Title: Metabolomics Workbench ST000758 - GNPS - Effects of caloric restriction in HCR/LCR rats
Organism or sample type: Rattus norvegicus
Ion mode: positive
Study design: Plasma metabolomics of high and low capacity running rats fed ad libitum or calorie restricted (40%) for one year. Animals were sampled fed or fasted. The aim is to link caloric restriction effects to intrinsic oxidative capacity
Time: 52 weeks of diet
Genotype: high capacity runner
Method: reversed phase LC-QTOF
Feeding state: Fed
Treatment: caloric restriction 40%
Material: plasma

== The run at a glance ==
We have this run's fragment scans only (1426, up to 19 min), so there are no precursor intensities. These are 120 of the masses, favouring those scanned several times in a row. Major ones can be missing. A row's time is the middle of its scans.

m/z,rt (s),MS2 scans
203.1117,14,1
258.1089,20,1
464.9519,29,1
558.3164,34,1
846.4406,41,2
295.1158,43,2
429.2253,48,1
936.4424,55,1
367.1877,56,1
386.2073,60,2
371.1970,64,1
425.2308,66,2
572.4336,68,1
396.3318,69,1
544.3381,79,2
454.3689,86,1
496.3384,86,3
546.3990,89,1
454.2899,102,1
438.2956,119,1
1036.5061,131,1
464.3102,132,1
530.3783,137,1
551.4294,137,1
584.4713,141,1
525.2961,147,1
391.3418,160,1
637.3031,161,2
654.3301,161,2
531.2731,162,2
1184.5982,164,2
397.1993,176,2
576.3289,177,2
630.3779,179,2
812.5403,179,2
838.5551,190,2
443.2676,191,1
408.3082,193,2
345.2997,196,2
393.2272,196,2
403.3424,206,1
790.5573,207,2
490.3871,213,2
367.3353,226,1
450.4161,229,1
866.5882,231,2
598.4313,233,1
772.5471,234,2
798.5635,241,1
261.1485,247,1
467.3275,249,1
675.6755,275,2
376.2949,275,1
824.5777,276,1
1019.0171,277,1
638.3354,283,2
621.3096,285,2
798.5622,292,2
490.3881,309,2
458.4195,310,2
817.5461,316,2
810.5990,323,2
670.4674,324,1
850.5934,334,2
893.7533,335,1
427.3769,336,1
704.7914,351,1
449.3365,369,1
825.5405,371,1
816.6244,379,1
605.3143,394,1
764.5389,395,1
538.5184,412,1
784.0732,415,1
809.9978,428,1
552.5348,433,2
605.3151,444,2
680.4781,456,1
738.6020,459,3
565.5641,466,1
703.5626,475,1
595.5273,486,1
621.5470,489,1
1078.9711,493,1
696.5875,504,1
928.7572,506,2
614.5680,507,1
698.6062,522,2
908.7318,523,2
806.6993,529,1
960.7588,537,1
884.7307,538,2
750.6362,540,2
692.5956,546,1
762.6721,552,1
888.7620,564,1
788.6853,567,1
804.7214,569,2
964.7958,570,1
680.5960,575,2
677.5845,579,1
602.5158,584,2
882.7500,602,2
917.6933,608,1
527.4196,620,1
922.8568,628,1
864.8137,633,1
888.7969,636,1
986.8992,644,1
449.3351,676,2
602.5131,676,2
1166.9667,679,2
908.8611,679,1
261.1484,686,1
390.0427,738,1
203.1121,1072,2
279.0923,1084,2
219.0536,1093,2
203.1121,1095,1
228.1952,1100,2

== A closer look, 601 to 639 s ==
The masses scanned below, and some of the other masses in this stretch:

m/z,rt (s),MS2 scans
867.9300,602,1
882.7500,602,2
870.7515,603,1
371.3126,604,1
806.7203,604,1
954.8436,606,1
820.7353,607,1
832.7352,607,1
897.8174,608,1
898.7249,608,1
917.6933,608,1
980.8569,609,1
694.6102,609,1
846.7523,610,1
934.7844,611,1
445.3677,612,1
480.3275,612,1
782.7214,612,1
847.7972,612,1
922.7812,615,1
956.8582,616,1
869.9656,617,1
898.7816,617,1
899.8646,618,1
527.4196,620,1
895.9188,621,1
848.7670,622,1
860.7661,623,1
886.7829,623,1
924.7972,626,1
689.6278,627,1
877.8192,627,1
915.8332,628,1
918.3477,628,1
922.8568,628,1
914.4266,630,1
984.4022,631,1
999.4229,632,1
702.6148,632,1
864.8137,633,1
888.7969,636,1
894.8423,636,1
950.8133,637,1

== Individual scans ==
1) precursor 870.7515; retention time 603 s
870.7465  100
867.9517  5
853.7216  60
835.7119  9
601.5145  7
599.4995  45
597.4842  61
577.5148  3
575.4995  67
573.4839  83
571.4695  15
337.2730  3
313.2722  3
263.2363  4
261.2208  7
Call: The ion is best explained as C55H100NO6+.
Assigned peaks: 870.7465 C55H100NO6+ precursor; 835.7119 C55H95O5+; 599.4995 C39H67O4+; 597.4842 C39H65O4+; 575.4995 C37H67O4+; 573.4839 C37H65O4+; 571.4695 C37H63O4+; 263.2363 C18H31O+; 261.2208 C18H29O+

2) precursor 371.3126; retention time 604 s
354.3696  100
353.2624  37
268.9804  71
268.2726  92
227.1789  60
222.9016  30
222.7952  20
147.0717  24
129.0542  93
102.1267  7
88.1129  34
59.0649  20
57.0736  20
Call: Low-mass fragments fit 102.1267 C6H16N+, 88.1129 C5H14N+.

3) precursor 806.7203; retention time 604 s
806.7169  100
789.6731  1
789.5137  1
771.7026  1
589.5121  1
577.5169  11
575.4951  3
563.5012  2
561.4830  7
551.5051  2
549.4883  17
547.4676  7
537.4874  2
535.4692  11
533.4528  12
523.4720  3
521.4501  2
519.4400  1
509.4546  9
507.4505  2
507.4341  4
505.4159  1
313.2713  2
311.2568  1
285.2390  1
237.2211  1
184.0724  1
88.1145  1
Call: Level 4: C50H96NO6+.
Assigned peaks: 806.7169 C50H96NO6+ precursor; 577.5169 C37H69O4+; 563.5012 C36H67O4+; 551.5051 C35H67O4+; 549.4883 C35H65O4+; 537.4874 C34H65O4+; 535.4692 C34H63O4+; 533.4528 C34H61O4+; 523.4720 C33H63O4+; 519.4400 C33H59O4+; 509.4546 C32H61O4+; 311.2568 C19H35O3+

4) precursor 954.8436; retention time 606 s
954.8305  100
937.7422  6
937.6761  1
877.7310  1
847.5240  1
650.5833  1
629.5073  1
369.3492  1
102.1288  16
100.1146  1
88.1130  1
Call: Tentative composition C61H112NO6+. A better scan would help confirm this.
Assigned peaks: 650.5833 C44H76NO2+; 369.3492 C27H45+

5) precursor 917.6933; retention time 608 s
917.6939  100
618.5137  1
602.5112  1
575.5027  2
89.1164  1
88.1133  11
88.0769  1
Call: Ion formula C57H98KO6+; adduct and structure open. Another ion of the same compound would help confirm this.

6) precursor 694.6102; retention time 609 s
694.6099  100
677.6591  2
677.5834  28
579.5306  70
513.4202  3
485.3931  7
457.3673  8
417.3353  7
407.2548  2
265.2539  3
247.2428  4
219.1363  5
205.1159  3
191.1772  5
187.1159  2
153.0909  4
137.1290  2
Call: Candidate ion formulas, none certain: C41H80N3O5+, score 0.09. Neutral losses: NH3 to 677.5834.

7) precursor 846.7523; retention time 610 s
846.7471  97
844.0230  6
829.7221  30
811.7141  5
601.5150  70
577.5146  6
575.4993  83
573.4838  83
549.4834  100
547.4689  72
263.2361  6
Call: Level 4: C53H100NO6+.
Assigned peaks: 846.7471 C53H100NO6+ precursor; 811.7141 C53H95O5+; 601.5150 C39H69O4+; 547.4689 C35H63O4+; 263.2361 C18H31O+

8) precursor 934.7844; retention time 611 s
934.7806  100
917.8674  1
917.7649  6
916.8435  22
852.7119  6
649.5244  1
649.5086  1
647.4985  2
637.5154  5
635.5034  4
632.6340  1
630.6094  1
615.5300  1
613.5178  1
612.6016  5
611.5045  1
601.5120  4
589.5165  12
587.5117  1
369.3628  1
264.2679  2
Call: Ion formula C60H104NO6+; adduct and structure open.
Assigned peaks: 934.7806 C60H104NO6+ precursor; 917.7649 C60H101O6+; 852.7119 C54H94NO6+; 637.5154 C42H69O4+; 635.5034 C42H67O4+; 632.6340 C42H82NO2+; 613.5178 C40H69O4+; 589.5165 C38H69O4+; 264.2679 C18H34N+

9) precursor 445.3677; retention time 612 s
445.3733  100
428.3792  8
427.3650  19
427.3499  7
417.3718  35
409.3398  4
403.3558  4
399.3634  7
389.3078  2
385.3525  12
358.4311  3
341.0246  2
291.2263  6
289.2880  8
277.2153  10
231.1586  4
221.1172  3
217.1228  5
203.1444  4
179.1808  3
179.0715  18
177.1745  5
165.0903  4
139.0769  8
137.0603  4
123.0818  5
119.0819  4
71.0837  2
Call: Neutral losses: CH2O2 to 399.3634. Low-mass fragments fit 123.0818 C8H11O+.

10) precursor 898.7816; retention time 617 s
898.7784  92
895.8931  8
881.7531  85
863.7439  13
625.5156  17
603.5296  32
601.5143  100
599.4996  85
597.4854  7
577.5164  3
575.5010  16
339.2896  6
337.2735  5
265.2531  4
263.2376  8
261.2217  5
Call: The ion is best explained as C57H104NO6+.
Assigned peaks: 898.7784 C57H104NO6+ precursor; 863.7439 C57H99O5+; 625.5156 C41H69O4+; 599.4996 C39H67O4+; 597.4854 C39H65O4+; 575.5010 C37H67O4+; 339.2896 C21H39O3+; 337.2735 C21H37O3+; 265.2531 C18H33O+; 263.2376 C18H31O+; 261.2217 C18H29O+

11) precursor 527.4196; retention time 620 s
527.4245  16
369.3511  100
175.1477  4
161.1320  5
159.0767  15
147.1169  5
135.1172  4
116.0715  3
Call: Tentative composition C33H55N2O3+.
Assigned peaks: 527.4245 C33H55N2O3+ precursor; 161.1320 C12H17+; 159.0767 C6H11N2O3+; 147.1169 C11H15+; 135.1172 C10H15+

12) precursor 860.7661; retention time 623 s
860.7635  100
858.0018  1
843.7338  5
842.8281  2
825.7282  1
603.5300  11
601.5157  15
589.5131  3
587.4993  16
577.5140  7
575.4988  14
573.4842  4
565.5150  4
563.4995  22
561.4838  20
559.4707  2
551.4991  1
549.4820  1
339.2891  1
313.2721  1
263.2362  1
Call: Ion formula C54H102NO6+; adduct and structure open. A better scan would help confirm this.

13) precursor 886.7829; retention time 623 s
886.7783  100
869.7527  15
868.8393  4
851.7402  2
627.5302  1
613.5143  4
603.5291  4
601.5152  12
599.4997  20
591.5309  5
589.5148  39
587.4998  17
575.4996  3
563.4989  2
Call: Precursor ion composition C56H104NO6+; no structure assigned.
Assigned peaks: 886.7783 C56H104NO6+ precursor; 601.5152 C39H69O4+; 599.4997 C39H67O4+; 591.5309 C38H71O4+; 587.4998 C38H67O4+; 575.4996 C37H67O4+

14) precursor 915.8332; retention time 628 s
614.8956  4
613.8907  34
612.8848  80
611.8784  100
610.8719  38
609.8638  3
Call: Tentative composition C59H111O6+. Another ion of the same compound would help confirm this. Much of the strong signal is not assigned to this ion.

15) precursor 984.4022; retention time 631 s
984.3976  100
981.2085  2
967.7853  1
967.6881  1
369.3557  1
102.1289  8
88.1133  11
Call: Low-mass fragments fit 102.1289 C6H16N+, 88.1133 C5H14N+.

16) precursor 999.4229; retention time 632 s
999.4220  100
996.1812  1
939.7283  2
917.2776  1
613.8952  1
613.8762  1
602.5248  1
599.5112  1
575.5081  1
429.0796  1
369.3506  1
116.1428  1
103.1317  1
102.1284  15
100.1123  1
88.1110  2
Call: Low-mass fragments fit 116.1428 C7H18N+, 102.1284 C6H16N+, 100.1123 C6H14N+, 88.1110 C5H14N+.

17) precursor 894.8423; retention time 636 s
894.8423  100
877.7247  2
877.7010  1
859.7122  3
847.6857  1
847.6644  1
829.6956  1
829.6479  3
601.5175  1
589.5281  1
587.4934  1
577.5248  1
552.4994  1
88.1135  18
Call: Tentative composition C56H112NO6+. A better scan would help confirm this.

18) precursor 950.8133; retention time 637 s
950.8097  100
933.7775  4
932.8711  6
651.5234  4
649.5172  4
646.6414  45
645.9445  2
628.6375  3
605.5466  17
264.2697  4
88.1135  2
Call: C61H108NO6+; most likely C61H104O6 as [M+NH4]+. No structure assigned. Class: Glycerolipids.
Assigned peaks: 950.8097 C61H108NO6+ precursor; 649.5172 C43H69O4+; 628.6375 C43H82NO+; 605.5466 C39H73O4+; 264.2697 C18H34N+

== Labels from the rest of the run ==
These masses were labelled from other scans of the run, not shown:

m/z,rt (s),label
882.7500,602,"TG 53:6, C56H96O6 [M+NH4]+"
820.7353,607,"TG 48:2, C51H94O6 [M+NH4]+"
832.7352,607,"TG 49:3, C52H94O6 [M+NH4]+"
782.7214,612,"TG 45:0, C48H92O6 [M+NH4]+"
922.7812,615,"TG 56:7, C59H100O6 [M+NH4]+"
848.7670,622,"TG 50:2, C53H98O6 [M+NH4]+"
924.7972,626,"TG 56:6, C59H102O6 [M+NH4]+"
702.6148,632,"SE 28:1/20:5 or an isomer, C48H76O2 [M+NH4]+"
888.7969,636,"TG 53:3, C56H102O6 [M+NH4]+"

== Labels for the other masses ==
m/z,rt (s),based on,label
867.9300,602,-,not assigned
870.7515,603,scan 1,C55H100NO6+
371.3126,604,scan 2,not assigned
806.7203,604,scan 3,C50H96NO6+
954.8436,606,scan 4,tentatively C61H112NO6+
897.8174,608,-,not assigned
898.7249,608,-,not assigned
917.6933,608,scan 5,probably C57H98KO6+
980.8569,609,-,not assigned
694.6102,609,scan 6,not assigned
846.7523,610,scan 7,C53H100NO6+
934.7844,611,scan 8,C60H104NO6+
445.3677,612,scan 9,not assigned
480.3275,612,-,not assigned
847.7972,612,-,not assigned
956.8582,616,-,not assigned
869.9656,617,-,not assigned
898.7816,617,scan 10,C57H104NO6+
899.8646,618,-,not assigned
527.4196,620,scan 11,tentatively C33H55N2O3+
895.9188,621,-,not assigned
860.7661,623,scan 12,probably C54H102NO6+
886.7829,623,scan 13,C56H104NO6+
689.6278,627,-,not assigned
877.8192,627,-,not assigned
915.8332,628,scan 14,tentatively C59H111O6+ (the spectrum may be mixed)
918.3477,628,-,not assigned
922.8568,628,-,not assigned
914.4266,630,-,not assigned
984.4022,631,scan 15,not assigned
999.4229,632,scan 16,not assigned
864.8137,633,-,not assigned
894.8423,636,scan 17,tentatively C56H112NO6+
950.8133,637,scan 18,probably C61H104O6 [M+NH4]+